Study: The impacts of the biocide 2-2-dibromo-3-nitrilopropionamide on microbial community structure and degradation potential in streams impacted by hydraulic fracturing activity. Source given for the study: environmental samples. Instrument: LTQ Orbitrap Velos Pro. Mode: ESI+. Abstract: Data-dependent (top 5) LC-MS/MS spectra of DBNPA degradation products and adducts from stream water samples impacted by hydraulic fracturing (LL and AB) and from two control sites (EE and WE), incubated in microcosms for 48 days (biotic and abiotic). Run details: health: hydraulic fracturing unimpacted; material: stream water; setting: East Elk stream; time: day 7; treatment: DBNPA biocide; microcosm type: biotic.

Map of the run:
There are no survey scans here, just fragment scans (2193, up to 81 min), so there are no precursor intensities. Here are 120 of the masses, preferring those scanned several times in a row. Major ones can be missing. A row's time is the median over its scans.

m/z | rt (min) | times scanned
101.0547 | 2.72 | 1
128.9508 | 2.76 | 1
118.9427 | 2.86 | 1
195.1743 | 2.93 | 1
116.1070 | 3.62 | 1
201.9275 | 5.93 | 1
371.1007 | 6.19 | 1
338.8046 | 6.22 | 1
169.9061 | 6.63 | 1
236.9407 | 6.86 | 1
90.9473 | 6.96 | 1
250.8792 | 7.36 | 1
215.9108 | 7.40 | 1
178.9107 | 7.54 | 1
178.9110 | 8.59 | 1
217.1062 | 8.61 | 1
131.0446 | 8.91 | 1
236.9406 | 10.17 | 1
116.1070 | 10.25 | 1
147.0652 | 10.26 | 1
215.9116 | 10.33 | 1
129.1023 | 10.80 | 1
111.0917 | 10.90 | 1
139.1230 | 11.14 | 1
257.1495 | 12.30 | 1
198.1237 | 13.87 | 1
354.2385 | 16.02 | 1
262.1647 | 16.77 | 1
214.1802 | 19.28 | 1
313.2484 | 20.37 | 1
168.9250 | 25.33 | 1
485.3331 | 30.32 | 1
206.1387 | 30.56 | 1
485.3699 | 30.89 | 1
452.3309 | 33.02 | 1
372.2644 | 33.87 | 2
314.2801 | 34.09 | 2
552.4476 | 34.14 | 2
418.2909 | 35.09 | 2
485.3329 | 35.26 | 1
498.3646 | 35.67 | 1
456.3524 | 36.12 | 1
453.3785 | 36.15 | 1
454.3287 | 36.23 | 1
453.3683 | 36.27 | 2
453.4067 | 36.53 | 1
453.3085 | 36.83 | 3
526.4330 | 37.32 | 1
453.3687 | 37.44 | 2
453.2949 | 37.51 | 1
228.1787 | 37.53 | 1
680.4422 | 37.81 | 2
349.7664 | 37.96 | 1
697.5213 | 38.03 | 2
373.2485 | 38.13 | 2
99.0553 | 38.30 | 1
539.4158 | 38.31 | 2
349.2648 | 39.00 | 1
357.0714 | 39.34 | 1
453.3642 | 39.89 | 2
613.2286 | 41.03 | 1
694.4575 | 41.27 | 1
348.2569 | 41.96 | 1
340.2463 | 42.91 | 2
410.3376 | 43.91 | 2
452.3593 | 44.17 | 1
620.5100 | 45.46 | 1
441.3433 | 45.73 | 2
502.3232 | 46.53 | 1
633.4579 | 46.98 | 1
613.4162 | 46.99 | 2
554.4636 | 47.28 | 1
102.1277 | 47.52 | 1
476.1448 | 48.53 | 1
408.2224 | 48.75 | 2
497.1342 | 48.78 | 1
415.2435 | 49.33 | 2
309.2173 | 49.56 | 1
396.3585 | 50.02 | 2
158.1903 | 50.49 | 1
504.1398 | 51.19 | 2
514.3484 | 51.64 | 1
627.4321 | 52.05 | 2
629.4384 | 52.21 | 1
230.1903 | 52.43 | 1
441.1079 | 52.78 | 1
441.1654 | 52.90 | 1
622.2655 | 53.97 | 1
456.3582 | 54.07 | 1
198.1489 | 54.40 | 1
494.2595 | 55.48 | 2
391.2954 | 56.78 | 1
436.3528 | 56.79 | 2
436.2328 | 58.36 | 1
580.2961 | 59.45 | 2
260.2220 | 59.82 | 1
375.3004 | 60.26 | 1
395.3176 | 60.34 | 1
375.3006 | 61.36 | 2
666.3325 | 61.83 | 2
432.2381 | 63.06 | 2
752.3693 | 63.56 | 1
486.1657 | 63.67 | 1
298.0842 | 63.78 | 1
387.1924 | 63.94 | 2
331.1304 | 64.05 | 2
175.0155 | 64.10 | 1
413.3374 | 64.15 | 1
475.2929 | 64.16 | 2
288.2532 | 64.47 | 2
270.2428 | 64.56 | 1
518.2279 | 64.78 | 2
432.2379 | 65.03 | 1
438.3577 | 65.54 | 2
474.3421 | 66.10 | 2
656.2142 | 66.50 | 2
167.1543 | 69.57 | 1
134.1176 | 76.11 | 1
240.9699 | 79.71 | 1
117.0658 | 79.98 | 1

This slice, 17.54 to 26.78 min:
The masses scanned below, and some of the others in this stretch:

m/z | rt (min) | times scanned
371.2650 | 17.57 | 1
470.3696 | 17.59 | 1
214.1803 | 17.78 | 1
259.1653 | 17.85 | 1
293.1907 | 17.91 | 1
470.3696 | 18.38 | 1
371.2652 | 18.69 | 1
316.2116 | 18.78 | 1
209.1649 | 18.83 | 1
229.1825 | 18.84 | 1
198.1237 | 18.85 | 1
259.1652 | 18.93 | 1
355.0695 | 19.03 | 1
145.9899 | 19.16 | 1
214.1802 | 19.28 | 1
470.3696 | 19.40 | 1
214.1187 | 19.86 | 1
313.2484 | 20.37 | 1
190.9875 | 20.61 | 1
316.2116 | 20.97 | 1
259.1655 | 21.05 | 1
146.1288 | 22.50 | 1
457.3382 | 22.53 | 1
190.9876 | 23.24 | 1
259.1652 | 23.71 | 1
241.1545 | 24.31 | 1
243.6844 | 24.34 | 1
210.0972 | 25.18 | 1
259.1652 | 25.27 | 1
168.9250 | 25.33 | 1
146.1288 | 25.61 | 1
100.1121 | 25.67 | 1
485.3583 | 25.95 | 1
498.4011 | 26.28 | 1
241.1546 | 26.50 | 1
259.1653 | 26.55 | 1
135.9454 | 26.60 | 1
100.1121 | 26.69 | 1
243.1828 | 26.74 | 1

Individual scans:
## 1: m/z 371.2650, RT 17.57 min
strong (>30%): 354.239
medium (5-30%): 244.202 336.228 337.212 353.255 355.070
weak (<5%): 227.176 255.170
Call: [M+H]+ of C18H34N4O4; a weak lead is N'-[6-[(6-amino-6-oxohexanoyl)amino]hexyl]hexanediamide, NC(=O)CCCCC(=O)NCCCCCCNC(=O)CCCCC(N)=O or something close to it. (p = 0.50).
Annotated peaks:
  244.202 = C12H26N3O2+ (loss of C6H9NO2)
  336.228 = C18H30N3O3+ (loss of H2O + NH3)
  353.255 = C18H33N4O3+ (loss of H2O)
  354.239 = C18H32N3O4+ (loss of NH3)
Candidates for C18H34N4O4 [M+H]+, with the chance of each:
  N'-[6-[(6-amino-6-oxohexanoyl)amino]hexyl]hexanediamide, NC(=O)CCCCC(=O)NCCCCCCNC(=O)CCCCC(N)=O: 0.39
  other: 0.61

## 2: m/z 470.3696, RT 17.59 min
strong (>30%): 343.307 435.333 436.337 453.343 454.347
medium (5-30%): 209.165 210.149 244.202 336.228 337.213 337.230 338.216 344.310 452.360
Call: C24H48N5O4+; most likely C24H47N5O4 as [M+H]+. No structure assigned. (p = 0.96).
Annotated peaks:
  209.165 = C12H21N2O+
  210.149 = C12H20NO2+
  244.202 = C12H26N3O2+
  336.228 = C20H32O4+•
  343.307 = C18H39N4O2+ (loss of C6H9NO2)
  435.333 = C24H43N4O3+ (loss of H2O + NH3)
  452.360 = C24H46N5O3+ (loss of H2O)
  453.343 = C24H45N4O4+ (loss of NH3)

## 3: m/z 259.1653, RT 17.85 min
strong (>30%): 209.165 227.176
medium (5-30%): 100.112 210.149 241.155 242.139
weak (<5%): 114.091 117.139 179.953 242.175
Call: C12H23N2O4+; most likely C12H22N2O4 as [M+H]+. No structure assigned.

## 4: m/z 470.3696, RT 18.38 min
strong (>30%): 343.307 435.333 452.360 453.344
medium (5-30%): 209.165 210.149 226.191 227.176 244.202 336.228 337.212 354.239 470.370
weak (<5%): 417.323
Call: C24H48N5O4+; most likely C24H47N5O4 as [M+H]+. No structure assigned. (p = 0.88).
Annotated peaks:
  209.165 = C12H21N2O+
  210.149 = C12H20NO2+
  226.191 = C12H24N3O+
  227.176 = C12H23N2O2+
  244.202 = C12H26N3O2+
  336.228 = C20H32O4+•
  343.307 = C18H39N4O2+ (loss of C6H9NO2)
  354.239 = C18H32N3O4+ (loss of C6H16N2)
  435.333 = C24H43N4O3+ (loss of H2O + NH3)
  452.360 = C24H46N5O3+ (loss of H2O)
  453.344 = C24H45N4O4+ (loss of NH3)
  470.370 = precursor

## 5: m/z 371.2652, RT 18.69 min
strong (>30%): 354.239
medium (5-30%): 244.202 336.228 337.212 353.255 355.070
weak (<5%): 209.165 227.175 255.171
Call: C18H35N4O4+; most likely C18H34N4O4 as [M+H]+. No structure assigned. (p = 0.97).
Annotated peaks:
  227.175 = C12H23N2O2+ (loss of C6H12N2O2)
  244.202 = C12H26N3O2+ (loss of C6H9NO2)
  336.228 = C18H30N3O3+ (loss of H2O + NH3)
  353.255 = C18H33N4O3+ (loss of H2O)
  354.239 = C18H32N3O4+ (loss of NH3)
Candidates for C18H34N4O4 [M+H]+, with the chance of each:
  N'-[6-[(6-amino-6-oxohexanoyl)amino]hexyl]hexanediamide, NC(=O)CCCCC(=O)NCCCCCCNC(=O)CCCCC(N)=O: 0.39
  other: 0.61

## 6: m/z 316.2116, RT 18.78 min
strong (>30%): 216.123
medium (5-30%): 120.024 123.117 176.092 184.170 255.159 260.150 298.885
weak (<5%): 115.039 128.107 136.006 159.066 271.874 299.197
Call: [M+H]+ of C16H29NO5; a weak lead is COC(=O)CCC(=O)OCCN1C(C)(C)CC(O)CC1(C)C or something close to it. (p = 0.51).
Annotated peaks:
  115.039 = C5H7O3+
  123.117 = C9H15+ (loss of C7H15NO5)
  176.092 = C7H14NO4+ (loss of C9H16O)
  184.170 = C11H22NO+ (loss of C5H8O4)
  216.123 = C10H18NO4+ (loss of C6H12O)
  255.159 = C14H23O4+ (loss of C2H7NO)
  260.150 = C12H22NO5+ (loss of C4H8)
Candidates for C16H29NO5 [M+H]+, with the chance of each:
  COC(=O)CCC(=O)OCCN1C(C)(C)CC(O)CC1(C)C: 0.36
  C=C(CC(=O)OC)OOCCN1C(C)(C)CC(O)CC1(C)C: 0.06
  COC(=O)CCC(=O)OCCN1C(C)(C)CCC(O)C1(C)C: 0.03
  other: 0.55

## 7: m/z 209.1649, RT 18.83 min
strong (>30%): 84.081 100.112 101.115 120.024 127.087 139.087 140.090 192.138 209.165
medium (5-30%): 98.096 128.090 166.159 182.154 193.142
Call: Best ion formula, uncertain: C12H21N2O+. (p = 0.55).
Annotated peaks:
  84.081 = C5H10N+ (loss of C7H11NO)
  98.096 = C6H12N+ (loss of C6H9NO)
  100.112 = C6H14N+ (loss of C6H7NO)
  127.087 = C6H11N2O+ (loss of C6H10)
  139.087 = C7H11N2O+ (loss of C5H10)
  166.159 = C11H20N+ (loss of HNCO)
  182.154 = C11H20NO+ (loss of HCN)
  192.138 = C12H18NO+ (loss of NH3)
  209.165 = precursor

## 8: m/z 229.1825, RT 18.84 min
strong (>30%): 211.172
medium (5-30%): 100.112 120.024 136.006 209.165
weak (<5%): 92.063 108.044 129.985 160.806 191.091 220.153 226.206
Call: Precursor loses H2O to 211.172. No confident formula. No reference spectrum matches.

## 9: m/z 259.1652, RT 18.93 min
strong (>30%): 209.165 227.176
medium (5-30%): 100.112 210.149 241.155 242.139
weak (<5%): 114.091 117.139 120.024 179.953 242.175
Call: C12H23N2O4+; most likely C12H22N2O4 as [M+H]+. No structure assigned.

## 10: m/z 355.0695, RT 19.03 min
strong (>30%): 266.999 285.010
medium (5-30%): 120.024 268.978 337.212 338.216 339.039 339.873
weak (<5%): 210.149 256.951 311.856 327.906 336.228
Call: Likely siloxane background ion. (p = 0.95)

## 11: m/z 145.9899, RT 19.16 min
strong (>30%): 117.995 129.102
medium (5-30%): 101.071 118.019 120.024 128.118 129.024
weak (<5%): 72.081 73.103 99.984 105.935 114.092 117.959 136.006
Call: Precursor loses CO to 117.995. No confident formula. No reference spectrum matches.

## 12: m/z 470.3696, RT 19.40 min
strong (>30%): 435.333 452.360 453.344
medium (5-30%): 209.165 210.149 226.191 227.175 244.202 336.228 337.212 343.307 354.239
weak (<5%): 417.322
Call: C24H48N5O4+; most likely C24H47N5O4 as [M+H]+. No structure assigned. (p = 0.88).
Annotated peaks:
  209.165 = C12H21N2O+
  210.149 = C12H20NO2+
  226.191 = C12H24N3O+
  227.175 = C12H23N2O2+
  244.202 = C12H26N3O2+
  336.228 = C20H32O4+•
  343.307 = C18H39N4O2+ (loss of C6H9NO2)
  354.239 = C18H32N3O4+ (loss of C6H16N2)
  435.333 = C24H43N4O3+ (loss of H2O + NH3)
  452.360 = C24H46N5O3+ (loss of H2O)
  453.344 = C24H45N4O4+ (loss of NH3)

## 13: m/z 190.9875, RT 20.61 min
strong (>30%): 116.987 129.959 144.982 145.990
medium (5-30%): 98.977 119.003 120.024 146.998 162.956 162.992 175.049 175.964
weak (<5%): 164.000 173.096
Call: Probably not a sample metabolite as such: iron adduct ion, FeC4H9NO4+. (p = 0.97)

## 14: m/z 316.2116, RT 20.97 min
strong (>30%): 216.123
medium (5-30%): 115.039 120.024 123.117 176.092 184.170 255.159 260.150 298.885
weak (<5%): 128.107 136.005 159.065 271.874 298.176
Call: [M+H]+ of C16H29NO5; a weak lead is COC(=O)CCC(=O)OCCN1C(C)(C)CC(O)CC1(C)C or something close to it. (p = 0.51).
Annotated peaks:
  115.039 = C5H7O3+
  123.117 = C9H15+ (loss of C7H15NO5)
  176.092 = C7H14NO4+ (loss of C9H16O)
  184.170 = C11H22NO+ (loss of C5H8O4)
  216.123 = C10H18NO4+ (loss of C6H12O)
  255.159 = C14H23O4+ (loss of C2H7NO)
  260.150 = C12H22NO5+ (loss of C4H8)
Candidates for C16H29NO5 [M+H]+, with the chance of each:
  COC(=O)CCC(=O)OCCN1C(C)(C)CC(O)CC1(C)C: 0.42
  C=C(CC(=O)OC)OOCCN1C(C)(C)CC(O)CC1(C)C: 0.15
  COC(=O)CCC(=O)OCCN1C(C)(C)CCC(O)C1(C)C: 0.04
  other: 0.39

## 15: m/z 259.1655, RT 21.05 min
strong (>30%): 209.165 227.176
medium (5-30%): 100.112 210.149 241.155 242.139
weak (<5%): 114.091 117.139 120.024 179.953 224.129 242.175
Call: C12H23N2O4+; most likely C12H22N2O4 as [M+H]+. No structure assigned.

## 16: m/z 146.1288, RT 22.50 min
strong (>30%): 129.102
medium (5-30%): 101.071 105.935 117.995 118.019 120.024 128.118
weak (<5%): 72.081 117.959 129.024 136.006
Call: C6H16N3O+; most likely C6H15N3O as [M+H]+. No structure assigned. (p = 0.92).
Annotated peaks:
  101.071 = C4H9N2O+ (loss of C2H7N)
  128.118 = C6H14N3+ (loss of H2O)
  129.102 = C6H13N2O+ (loss of NH3)
Candidates for C6H15N3O [M+H]+, with the chance of each:
  2-amino-N-(4-aminobutyl)acetamide, NCCCCNC(=O)CN: 0.15
  3-amino-N-(3-aminopropyl)propanamide, NCCCNC(=O)CCN: 0.03
  other: 0.82

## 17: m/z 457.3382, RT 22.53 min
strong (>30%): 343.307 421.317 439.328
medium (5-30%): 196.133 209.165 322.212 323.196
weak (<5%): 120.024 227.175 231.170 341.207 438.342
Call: C23H45N4O5+; most likely C23H44N4O5 as [M+H]+. No structure assigned. (p = 0.98).
Annotated peaks:
  196.133 = C11H18NO2+
  209.165 = C12H21N2O+
  231.170 = C11H23N2O3+
  343.307 = C18H39N4O2+ (loss of C5H6O3)
  421.317 = C23H41N4O3+ (loss of 2 H2O)
  439.328 = C23H43N4O4+ (loss of H2O)

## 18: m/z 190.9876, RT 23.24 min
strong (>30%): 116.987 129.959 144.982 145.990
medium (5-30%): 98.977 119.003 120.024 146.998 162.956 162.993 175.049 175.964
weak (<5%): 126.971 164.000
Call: Probably not a sample metabolite as such: iron adduct ion, FeC4H9NO4+. (p = 0.97)

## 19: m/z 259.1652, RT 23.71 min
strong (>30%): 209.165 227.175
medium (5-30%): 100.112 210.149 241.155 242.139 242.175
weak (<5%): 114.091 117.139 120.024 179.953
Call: C12H23N2O4+; most likely C12H22N2O4 as [M+H]+. No structure assigned.

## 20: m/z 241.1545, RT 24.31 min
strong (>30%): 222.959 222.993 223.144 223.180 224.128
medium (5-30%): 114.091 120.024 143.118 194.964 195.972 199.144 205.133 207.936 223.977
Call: C12H21N2O3+; most likely C12H20N2O3 as [M+H]+. No structure assigned.

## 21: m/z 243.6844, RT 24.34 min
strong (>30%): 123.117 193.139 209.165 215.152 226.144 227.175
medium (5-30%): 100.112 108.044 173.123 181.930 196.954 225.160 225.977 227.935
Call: No confident formula. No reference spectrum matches.

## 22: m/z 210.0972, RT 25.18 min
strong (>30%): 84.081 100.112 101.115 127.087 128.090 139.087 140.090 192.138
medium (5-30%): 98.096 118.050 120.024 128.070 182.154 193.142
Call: Low-mass fragments fit 118.050 C4H8NO3+. No confident formula. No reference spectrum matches.

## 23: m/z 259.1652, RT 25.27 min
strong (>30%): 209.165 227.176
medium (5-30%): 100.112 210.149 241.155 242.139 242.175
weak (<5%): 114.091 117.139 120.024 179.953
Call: C12H23N2O4+; most likely C12H22N2O4 as [M+H]+. No structure assigned.

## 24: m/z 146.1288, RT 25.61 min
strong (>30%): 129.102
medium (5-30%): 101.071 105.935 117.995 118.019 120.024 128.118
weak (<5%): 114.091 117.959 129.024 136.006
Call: C6H16N3O+; most likely C6H15N3O as [M+H]+. No structure assigned. (p = 0.92).
Annotated peaks:
  101.071 = C4H9N2O+ (loss of C2H7N)
  128.118 = C6H14N3+ (loss of H2O)
  129.102 = C6H13N2O+ (loss of NH3)
Candidates for C6H15N3O [M+H]+, with the chance of each:
  2-amino-N-(4-aminobutyl)acetamide, NCCCCNC(=O)CN: 0.15
  3-amino-N-(3-aminopropyl)propanamide, NCCCNC(=O)CCN: 0.03
  other: 0.82

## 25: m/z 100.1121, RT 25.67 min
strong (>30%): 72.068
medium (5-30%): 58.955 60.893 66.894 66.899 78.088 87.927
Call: Best ion formula, uncertain: C6H14N+. Some main peaks are unassigned, so the spectrum may be mixed.

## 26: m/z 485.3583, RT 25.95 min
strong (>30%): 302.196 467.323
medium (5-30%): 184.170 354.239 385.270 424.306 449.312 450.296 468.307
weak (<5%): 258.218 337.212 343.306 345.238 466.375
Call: C26H49N2O6+; most likely C26H48N2O6 as [M+H]+. No structure assigned. (p = 0.75).
Annotated peaks:
  184.170 = C11H22NO+
  302.196 = C15H28NO5+ (loss of C11H21NO)
  354.239 = C20H34O5+•
  385.270 = C20H37N2O5+ (loss of C6H12O)
  424.306 = C24H42NO5+ (loss of C2H7NO)
  467.323 = C26H45NO6+•

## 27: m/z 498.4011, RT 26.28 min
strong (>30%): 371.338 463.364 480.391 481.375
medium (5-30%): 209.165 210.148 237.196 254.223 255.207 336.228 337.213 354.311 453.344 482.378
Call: C26H52N5O4+; most likely C26H51N5O4 as [M+H]+. No structure assigned. (p = 0.96).
Annotated peaks:
  209.165 = C12H21N2O+
  210.148 = C12H20NO2+
  237.196 = C14H25N2O+
  254.223 = C14H28N3O+
  255.207 = C14H27N2O2+
  336.228 = C20H32O4+•
  354.311 = C20H40N3O2+ (loss of C6H12N2O2)
  371.338 = C20H43N4O2+ (loss of C6H9NO2)
  453.344 = C24H45N4O4+ (loss of C2H7N)
  463.364 = C26H47N4O3+ (loss of H2O + NH3)
  480.391 = C26H50N5O3+ (loss of H2O)
  481.375 = C26H49N4O4+ (loss of NH3)

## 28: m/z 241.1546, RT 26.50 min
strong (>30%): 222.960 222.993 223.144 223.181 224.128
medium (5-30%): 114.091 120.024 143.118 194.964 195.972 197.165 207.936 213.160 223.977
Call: C12H21N2O3+; most likely C12H20N2O3 as [M+H]+. No structure assigned.

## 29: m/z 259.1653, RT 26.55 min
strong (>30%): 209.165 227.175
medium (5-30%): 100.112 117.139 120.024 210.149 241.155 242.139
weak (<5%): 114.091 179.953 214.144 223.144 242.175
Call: C12H23N2O4+; most likely C12H22N2O4 as [M+H]+. No structure assigned.

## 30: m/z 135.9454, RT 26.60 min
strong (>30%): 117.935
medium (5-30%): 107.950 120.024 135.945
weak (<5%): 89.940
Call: Likely inorganic or metal-containing ion. (p = 0.80)

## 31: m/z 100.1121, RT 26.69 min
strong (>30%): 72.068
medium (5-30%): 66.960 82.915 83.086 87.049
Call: The ion is C6H14N+. Some main peaks are unassigned, so the spectrum may be mixed.

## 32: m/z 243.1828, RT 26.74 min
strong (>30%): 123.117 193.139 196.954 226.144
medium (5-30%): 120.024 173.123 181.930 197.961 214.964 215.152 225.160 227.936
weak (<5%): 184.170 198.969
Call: Precursor loses C2H4 to 215.152. Low-mass fragments fit 123.117 C9H15+. No confident formula. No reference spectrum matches.

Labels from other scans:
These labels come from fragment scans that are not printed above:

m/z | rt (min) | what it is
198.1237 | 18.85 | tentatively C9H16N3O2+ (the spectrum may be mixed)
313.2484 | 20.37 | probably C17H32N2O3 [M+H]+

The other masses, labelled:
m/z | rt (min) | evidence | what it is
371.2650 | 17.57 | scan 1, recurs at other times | tentatively N'-[6-[(6-amino-6-oxohexanoyl)amino]hexyl]hexanediamide or an isomer, C18H34N4O4 [M+H]+, usually a lab contaminant (perhaps background, or a peak's tail)
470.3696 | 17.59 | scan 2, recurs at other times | probably C24H47N5O4 [M+H]+ (perhaps background, or a peak's tail)
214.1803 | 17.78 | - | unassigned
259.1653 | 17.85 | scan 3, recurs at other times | probably C12H22N2O4 [M+H]+ (perhaps background, or a peak's tail)
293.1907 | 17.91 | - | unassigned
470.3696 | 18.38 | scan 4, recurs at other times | probably C24H47N5O4 [M+H]+ (perhaps background, or a peak's tail)
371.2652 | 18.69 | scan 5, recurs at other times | probably C18H34N4O4 [M+H]+ (perhaps background, or a peak's tail)
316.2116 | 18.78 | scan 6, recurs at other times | tentatively COC(=O)CCC(=O)OCCN1C(C)(C)CC(O)CC1(C)C or an isomer, C16H29NO5 [M+H]+, usually a lab contaminant (perhaps background, or a peak's tail)
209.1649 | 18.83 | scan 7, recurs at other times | tentatively C12H21N2O+ (perhaps background, or a peak's tail)
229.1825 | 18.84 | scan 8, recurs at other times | unassigned (perhaps background, or a peak's tail)
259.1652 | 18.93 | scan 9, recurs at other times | probably C12H22N2O4 [M+H]+ (perhaps background, or a peak's tail)
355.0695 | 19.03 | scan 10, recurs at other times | probably a siloxane background ion (perhaps background, or a peak's tail)
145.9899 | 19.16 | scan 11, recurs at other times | unassigned (perhaps background, or a peak's tail)
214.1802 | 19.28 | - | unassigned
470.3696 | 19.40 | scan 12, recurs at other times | probably C24H47N5O4 [M+H]+ (perhaps background, or a peak's tail)
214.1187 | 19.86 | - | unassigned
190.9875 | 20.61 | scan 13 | probably an iron adduct ion
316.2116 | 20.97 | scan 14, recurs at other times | tentatively COC(=O)CCC(=O)OCCN1C(C)(C)CC(O)CC1(C)C or an isomer, C16H29NO5 [M+H]+, usually a lab contaminant (perhaps background, or a peak's tail)
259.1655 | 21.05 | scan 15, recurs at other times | probably C12H22N2O4 [M+H]+ (perhaps background, or a peak's tail)
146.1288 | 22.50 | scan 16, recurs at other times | probably C6H15N3O [M+H]+ (perhaps background, or a peak's tail)
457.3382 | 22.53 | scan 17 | probably C23H44N4O5 [M+H]+
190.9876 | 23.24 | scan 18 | probably an iron adduct ion
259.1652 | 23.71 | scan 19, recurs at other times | probably C12H22N2O4 [M+H]+ (perhaps background, or a peak's tail)
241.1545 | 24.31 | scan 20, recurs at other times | probably C12H20N2O3 [M+H]+ (perhaps background, or a peak's tail)
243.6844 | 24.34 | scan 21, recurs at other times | unassigned (perhaps background, or a peak's tail)
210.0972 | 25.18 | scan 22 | unassigned
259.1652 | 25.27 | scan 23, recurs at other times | probably C12H22N2O4 [M+H]+ (perhaps background, or a peak's tail)
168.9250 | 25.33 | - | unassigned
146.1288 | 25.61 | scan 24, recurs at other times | probably C6H15N3O [M+H]+ (perhaps background, or a peak's tail)
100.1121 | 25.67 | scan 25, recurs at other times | tentatively C6H14N+ (the spectrum may be mixed) (perhaps background, or a peak's tail)
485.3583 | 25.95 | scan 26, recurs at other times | probably C26H48N2O6 [M+H]+ (perhaps background, or a peak's tail)
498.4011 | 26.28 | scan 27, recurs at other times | probably C26H51N5O4 [M+H]+ (perhaps background, or a peak's tail)
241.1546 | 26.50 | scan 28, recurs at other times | probably C12H20N2O3 [M+H]+ (perhaps background, or a peak's tail)
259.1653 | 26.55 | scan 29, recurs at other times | probably C12H22N2O4 [M+H]+ (perhaps background, or a peak's tail)
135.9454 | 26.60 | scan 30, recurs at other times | probably an inorganic or metal-containing ion (perhaps background, or a peak's tail)
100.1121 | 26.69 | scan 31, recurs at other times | probably C6H14N+ (the spectrum may be mixed) (perhaps background, or a peak's tail)
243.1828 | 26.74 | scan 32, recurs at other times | unassigned (perhaps background, or a peak's tail)